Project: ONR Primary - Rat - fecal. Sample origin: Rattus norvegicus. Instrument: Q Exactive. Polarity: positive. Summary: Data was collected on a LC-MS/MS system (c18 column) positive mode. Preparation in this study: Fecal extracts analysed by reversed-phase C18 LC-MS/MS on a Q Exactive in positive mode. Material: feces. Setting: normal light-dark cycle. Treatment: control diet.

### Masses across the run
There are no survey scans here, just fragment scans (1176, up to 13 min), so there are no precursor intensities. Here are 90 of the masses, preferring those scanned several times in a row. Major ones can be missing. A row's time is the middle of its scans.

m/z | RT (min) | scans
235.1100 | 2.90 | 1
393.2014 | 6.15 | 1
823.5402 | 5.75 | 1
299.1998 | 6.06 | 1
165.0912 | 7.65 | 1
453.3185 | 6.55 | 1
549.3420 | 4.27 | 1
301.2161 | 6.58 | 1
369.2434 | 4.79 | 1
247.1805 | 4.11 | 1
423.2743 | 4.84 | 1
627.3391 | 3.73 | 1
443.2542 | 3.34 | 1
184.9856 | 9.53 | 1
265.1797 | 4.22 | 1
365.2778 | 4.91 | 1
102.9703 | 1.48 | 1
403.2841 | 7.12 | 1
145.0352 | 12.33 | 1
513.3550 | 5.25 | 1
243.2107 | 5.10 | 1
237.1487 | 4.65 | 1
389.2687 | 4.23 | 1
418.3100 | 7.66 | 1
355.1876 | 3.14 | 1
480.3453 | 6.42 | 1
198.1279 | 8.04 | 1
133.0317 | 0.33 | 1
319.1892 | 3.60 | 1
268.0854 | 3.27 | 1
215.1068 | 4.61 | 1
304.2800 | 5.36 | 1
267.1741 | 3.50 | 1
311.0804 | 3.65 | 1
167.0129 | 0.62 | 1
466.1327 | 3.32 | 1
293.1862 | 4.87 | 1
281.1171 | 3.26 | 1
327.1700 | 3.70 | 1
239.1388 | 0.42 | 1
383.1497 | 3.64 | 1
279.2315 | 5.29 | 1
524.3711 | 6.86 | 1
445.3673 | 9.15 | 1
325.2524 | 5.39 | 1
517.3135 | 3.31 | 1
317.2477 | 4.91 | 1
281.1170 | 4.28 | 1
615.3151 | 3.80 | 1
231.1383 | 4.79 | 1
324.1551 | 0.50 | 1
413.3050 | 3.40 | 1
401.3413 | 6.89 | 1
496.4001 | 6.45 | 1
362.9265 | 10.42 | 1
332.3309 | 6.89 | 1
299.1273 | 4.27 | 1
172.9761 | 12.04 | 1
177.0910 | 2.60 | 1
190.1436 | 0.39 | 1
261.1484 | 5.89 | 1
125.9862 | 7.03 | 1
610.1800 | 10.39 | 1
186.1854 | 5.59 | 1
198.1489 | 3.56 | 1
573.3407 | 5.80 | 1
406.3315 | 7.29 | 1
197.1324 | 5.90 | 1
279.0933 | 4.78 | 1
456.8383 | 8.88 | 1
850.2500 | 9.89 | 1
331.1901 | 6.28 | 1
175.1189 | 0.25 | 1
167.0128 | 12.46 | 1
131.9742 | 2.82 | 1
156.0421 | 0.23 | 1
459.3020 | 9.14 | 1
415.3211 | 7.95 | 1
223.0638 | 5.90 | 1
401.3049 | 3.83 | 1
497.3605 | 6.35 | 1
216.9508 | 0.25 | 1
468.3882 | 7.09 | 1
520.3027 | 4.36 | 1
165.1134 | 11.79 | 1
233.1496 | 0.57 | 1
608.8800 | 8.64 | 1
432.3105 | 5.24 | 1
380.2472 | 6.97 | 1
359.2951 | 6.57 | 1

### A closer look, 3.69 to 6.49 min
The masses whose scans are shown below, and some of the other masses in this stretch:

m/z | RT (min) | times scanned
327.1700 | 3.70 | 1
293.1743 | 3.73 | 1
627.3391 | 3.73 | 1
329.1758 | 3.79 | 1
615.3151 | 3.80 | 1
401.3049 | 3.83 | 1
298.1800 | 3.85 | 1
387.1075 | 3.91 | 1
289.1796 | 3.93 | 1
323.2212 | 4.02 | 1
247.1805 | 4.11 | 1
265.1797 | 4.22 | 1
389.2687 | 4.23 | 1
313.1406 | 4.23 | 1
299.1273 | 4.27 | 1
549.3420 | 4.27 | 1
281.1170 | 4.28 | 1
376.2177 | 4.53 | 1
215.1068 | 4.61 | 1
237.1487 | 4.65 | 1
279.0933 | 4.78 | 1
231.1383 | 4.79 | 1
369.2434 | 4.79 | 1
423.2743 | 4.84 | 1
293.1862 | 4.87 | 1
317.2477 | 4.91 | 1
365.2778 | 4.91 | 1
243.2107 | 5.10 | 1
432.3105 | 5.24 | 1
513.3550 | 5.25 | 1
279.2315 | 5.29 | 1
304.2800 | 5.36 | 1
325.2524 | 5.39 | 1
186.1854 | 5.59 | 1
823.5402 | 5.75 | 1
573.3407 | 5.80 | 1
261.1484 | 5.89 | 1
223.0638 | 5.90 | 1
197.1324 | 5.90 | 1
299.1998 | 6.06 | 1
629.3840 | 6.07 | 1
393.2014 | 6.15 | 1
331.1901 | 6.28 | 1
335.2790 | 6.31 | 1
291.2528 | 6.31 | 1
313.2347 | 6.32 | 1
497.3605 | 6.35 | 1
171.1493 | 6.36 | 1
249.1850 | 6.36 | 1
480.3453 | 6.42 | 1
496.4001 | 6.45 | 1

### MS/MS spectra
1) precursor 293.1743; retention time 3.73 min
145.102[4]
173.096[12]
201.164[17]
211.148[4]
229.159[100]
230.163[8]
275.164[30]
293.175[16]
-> Tentative composition C17H25O4+.
Peaks: 293.175: precursor; 275.164: C17H23O3+ loss of H2O; 229.159: C16H21O+ loss of CH2O2 + H2O; 211.148: C16H19+; 201.164: C15H21+ loss of C2H4O4; 173.096: C12H13O+; 145.102: C11H13+

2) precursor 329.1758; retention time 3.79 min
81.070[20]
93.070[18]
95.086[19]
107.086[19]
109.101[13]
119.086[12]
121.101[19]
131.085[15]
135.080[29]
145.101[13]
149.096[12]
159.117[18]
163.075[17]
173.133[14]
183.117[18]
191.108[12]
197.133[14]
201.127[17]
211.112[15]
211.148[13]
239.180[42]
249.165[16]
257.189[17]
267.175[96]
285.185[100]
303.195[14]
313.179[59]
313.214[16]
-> Tentative composition C20H25O4+. Another ion of the same compound would help confirm this.
Peaks: 285.185: C19H25O2+ loss of CO2; 267.175: C19H23O+ loss of CH2O3; 257.189: C18H25O+ loss of C2O3; 249.165: C19H21+ loss of CH4O4; 239.180: C18H23+ loss of C2H2O4; 211.148: C16H19+; 211.112: C15H15O+; 201.127: C14H17O+; 197.133: C15H17+; 191.108: C12H15O2+; 183.117: C14H15+; 173.133: C13H17+; 163.075: C10H11O2+; 159.117: C12H15+; 149.096: C10H13O+; 145.101: C11H13+; 135.080: C9H11O+; 131.085: C10H11+; 121.101: C9H13+; 119.086: C9H11+; 109.101: C8H13+; 107.086: C8H11+; 95.086: C7H11+; 93.070: C7H9+; 81.070: C6H9+

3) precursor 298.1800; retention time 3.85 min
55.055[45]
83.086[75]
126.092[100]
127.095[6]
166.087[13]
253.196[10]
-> Tentative composition C19H24NO2+.
Peaks: 166.087: C9H12NO2+; 126.092: C7H12NO+; 83.086: C6H11+; 55.055: C4H7+

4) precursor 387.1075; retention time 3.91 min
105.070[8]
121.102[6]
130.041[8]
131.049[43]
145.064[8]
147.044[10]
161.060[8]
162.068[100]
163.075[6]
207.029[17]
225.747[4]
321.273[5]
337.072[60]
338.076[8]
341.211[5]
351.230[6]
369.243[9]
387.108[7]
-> Tentative: Cleomiscosin A (C20H18O8, [M+H]+), COc1cc(C2Oc3c(OC)cc4ccc(=O)oc4c3OC2CO)ccc1O, or a close isomer.
Peaks: 387.108: precursor; 337.072: C19H13O6+; 207.029: C10H7O5+; 163.075: C10H11O2+; 162.068: C10H10O2+•; 161.060: C10H9O2+; 147.044: C9H7O2+; 145.064: C10H9O+; 131.049: C9H7O+; 105.070: C8H9+

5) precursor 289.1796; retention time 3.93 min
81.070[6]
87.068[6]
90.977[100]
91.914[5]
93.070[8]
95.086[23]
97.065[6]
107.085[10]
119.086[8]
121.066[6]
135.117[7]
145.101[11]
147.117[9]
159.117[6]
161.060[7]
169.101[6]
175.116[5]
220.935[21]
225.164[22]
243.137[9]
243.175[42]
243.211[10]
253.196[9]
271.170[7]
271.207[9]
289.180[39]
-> The ion is C18H25O3+.

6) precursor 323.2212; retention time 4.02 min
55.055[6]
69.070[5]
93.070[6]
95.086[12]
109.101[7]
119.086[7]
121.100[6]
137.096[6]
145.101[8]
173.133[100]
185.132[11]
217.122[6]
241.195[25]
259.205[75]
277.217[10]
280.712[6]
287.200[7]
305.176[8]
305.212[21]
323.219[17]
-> The ion is C19H31O4+.
Peaks: 323.219: precursor; 305.212: C19H29O3+ loss of H2O; 287.200: C19H27O2+ loss of 2 H2O; 277.217: C18H29O2+ loss of CH2O2; 259.205: C18H27O+ loss of CH2O2 + H2O; 241.195: C18H25+; 173.133: C13H17+; 145.101: C11H13+; 137.096: C9H13O+; 121.100: C9H13+; 119.086: C9H11+; 109.101: C8H13+; 95.086: C7H11+; 93.070: C7H9+; 69.070: C5H9+; 55.055: C4H7+

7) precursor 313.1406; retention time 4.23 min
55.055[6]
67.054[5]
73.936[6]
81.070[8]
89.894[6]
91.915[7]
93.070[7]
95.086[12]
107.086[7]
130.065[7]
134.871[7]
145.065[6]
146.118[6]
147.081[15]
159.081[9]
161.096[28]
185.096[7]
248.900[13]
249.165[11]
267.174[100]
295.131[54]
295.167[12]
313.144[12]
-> Tentative composition C17H22NaO4+. A better scan would help confirm this.

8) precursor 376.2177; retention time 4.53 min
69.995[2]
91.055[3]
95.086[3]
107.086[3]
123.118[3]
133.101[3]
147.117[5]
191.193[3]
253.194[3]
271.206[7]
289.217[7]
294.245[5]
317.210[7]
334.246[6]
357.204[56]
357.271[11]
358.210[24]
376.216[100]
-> C20H32NaO5+; most likely C20H32O5 as [M+Na]+. No structure assigned. What was isolated is the M+1 isotope of that ion.

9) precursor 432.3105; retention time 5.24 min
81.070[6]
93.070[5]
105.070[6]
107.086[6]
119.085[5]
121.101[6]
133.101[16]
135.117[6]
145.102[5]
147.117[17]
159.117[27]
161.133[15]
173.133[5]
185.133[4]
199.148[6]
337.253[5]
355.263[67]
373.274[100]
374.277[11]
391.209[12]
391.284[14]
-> The ion is C26H42NO4+. Another ion of the same compound would help confirm this.
Peaks: 391.284: C24H39O4+ loss of C2H3N; 373.274: C24H37O3+ loss of C2H5NO; 355.263: C24H35O2+ loss of C2H7NO2; 337.253: C24H33O+; 199.148: C15H19+; 185.133: C14H17+; 173.133: C13H17+; 161.133: C12H17+; 159.117: C12H15+; 147.117: C11H15+; 145.102: C11H13+; 135.117: C10H15+; 133.101: C10H13+; 121.101: C9H13+; 119.085: C9H11+; 107.086: C8H11+; 105.070: C8H9+; 93.070: C7H9+; 81.070: C6H9+

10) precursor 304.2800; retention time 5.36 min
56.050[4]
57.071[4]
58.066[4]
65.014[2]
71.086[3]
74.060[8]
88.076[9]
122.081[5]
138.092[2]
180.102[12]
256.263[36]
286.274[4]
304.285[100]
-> Low-mass fragments fit 88.076 C4H10NO+, 74.060 C3H8NO+, 71.086 C5H11+, 58.066 C3H8N+, 57.071 C4H9+, 56.050 C3H6N+. No confident formula. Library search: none.

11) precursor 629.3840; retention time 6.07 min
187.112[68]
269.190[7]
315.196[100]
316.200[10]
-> The ion is C40H53O6+. Class: Prenol lipids.
Peaks: 315.196: C20H27O3+; 269.190: C19H25O+; 187.112: C13H15O+

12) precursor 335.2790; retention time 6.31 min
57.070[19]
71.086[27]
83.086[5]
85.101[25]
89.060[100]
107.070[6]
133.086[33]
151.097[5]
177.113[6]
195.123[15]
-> [M+H]+ of C18H38O5; a weak lead is 2-[2-[2-(2-decoxyethoxy)ethoxy]ethoxy]ethanol, CCCCCCCCCCOCCOCCOCCOCCO or something close to it.
Peaks: 195.123: C8H19O5+; 151.097: C6H15O4+; 107.070: C4H11O3+; 85.101: C6H13+; 83.086: C6H11+; 71.086: C5H11+; 57.070: C4H9+

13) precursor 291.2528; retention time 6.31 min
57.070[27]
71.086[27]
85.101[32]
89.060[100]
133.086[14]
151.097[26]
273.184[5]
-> [M+H]+ of C16H34O4; probably 2-[2-(2-decoxyethoxy)ethoxy]ethanol, CCCCCCCCCCOCCOCCOCCO or a near isomer.
Peaks: 151.097: C6H15O4+; 85.101: C6H13+; 71.086: C5H11+; 57.070: C4H9+

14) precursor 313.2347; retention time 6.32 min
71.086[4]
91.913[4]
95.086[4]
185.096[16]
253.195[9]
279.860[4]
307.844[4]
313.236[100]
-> Comes out with scan 13, and together they fit one molecule, C16H34O4, as [M+H]+ there and [M+Na]+ here. The ion is then C16H34NaO4+.

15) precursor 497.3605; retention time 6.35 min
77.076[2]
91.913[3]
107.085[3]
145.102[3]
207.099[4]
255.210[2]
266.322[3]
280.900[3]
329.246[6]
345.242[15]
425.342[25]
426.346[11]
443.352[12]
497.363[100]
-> Tentative composition C30H50NaO4+.
Peaks: 497.363: precursor; 425.342: C29H45O2+; 345.242: C22H33O3+; 329.246: C20H34NaO2+; 255.210: C19H27+; 207.099: C10H16NaO3+; 145.102: C11H13+; 107.085: C8H11+
Structure candidates for C30H50O4 [M+Na]+, most likely first: CC(C)=CCCC(C)=CC(O)CC(C)=CCCC1(C)C(CCCO)C(=C(C)C=O)CCC1(C)O: 27%; Penidifarnesylin A, CC(C)=CCC(O)C(C)=CC(O)CC(C)=CCCC=C(C)CC(O)C=C(C)C(O)CC=C(C)C: 4%; none of these: 69%

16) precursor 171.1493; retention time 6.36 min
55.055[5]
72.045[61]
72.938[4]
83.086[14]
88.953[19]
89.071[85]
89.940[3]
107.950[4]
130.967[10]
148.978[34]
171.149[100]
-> [M+H]+ of C9H18N2O, probably 3-Cyclohexyl-1,1-dimethylurea, CN(C)C(=O)NC1CCCCC1.
Peaks: 171.149: precursor; 89.071: C3H9N2O+ loss of C6H10; 83.086: C6H11+ loss of C3H8N2O; 72.045: C3H6NO+ loss of C6H13N; 55.055: C4H7+
Structure candidates for C9H18N2O [M+H]+, most likely first: 3-Cyclohexyl-1,1-dimethylurea, CN(C)C(=O)NC1CCCCC1: 74%; none of these: 26%

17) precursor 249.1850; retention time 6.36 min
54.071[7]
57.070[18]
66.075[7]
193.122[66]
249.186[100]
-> C16H25O2+; most likely C16H24O2 as [M+H]+. No structure assigned.
Peaks: 249.186: precursor; 193.122: C12H17O2+ loss of C4H8; 57.070: C4H9+
Structure candidates for C16H24O2 [M+H]+, most likely first: 3',5'-Bis(tert-butyl)-4'-hydroxyacetophenone, CC(=O)c1cc(C(C)(C)C)c(O)c(C(C)(C)C)c1: 49%; 4-tert-butyl-3-methoxy-2-(3-methylbut-2-enyl)phenol, COc1c(C(C)(C)C)ccc(O)c1CC=C(C)C: 18%; 4-tert-butyl-2,2,6,7-tetramethyl-3H-1-benzofuran-5-ol, Cc1c(C)c2c(c(C(C)(C)C)c1O)CC(C)(C)O2: 3%; none of these: 30%

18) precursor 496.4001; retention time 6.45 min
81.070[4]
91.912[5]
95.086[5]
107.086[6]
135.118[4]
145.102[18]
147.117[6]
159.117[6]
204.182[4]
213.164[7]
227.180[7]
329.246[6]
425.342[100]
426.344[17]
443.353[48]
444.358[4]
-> [M+NH4]+ of C29H50O5; a weak lead is CCC(CCC(C)C1CCC2C3C(O)CC4CC(O)CCC4(C)C3CC(O)C12C)C(C)C(=O)O or something close to it.
Peaks: 443.353: C29H47O3+ loss of 2 H2O + NH3; 425.342: C29H45O2+; 227.180: C17H23+; 213.164: C16H21+; 159.117: C12H15+; 147.117: C11H15+; 145.102: C11H13+; 135.118: C10H15+; 107.086: C8H11+; 95.086: C7H11+; 81.070: C6H9+

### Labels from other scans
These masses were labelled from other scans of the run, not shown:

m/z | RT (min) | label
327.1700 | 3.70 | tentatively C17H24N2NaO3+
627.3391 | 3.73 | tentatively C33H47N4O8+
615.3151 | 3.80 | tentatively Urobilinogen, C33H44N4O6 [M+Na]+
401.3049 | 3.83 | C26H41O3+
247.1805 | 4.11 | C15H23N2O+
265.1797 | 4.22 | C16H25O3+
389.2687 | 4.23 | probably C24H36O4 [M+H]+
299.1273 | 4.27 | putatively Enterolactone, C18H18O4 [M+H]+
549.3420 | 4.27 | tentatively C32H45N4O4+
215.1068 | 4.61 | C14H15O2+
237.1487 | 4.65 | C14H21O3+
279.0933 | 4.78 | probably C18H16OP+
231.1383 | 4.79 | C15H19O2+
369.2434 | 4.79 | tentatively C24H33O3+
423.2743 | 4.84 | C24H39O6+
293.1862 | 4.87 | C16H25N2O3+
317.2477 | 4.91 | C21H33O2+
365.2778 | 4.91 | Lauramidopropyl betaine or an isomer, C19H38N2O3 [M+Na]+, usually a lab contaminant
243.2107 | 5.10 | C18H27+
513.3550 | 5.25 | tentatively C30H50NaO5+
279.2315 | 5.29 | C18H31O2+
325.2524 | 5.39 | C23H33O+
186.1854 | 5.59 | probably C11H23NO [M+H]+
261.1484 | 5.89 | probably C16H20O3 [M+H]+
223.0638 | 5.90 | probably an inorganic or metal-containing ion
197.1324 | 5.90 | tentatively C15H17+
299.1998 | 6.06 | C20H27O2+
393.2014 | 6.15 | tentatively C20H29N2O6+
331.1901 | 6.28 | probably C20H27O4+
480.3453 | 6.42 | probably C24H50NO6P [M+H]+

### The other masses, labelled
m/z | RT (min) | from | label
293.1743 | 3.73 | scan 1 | tentatively C17H25O4+
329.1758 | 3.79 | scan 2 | tentatively C20H25O4+
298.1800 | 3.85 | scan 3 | tentatively C19H24NO2+
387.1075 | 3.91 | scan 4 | tentatively Cleomiscosin A or an isomer, C20H18O8 [M+H]+
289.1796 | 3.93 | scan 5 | probably C18H25O3+
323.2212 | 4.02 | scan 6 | C19H31O4+
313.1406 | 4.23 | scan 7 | tentatively C17H22NaO4+
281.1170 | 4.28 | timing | probably [M+H-H2O]+ of the molecule that gives 299.1273 (putatively Enterolactone)
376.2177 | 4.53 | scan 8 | perhaps an isotope peak of C20H32NaO5+
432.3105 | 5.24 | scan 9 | probably C26H42NO4+
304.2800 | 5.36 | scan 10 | unassigned
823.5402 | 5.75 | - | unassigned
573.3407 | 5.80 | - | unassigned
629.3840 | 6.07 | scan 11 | C40H53O6+
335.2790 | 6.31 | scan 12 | tentatively 2-[2-[2-(2-decoxyethoxy)ethoxy]ethoxy]ethanol or an isomer, C18H38O5 [M+H]+, usually a lab contaminant
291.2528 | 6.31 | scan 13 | likely 2-[2-(2-decoxyethoxy)ethoxy]ethanol or an isomer, C16H34O4 [M+H]+, usually a lab contaminant
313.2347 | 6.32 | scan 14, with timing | probably [M+Na]+ of the molecule that gives 291.2528 (likely 2-[2-(2-decoxyethoxy)ethoxy]ethanol or an isomer), usually a lab contaminant
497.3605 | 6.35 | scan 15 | tentatively C30H50NaO4+
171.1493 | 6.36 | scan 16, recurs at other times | likely 3-Cyclohexyl-1,1-dimethylurea, C9H18N2O [M+H]+ (perhaps background, or a peak's tail)
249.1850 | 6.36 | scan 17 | probably C16H24O2 [M+H]+
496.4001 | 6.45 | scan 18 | tentatively CCC(CCC(C)C1CCC2C3C(O)CC4CC(O)CCC4(C)C3CC(O)C12C)C(C)C(=O)O or an isomer, C29H50O5 [M+NH4]+

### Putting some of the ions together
- At 4.27 min, 2 masses probably come from one molecule, putatively Enterolactone (C18H18O4): 299.1273 [M+H]+ and 281.1170 [M+H-H2O]+.
- At 6.31 min, 2 masses probably come from one molecule, likely 2-[2-(2-decoxyethoxy)ethoxy]ethanol or an isomer (C16H34O4), usually a lab contaminant: 291.2528 [M+H]+ and 313.2347 [M+Na]+.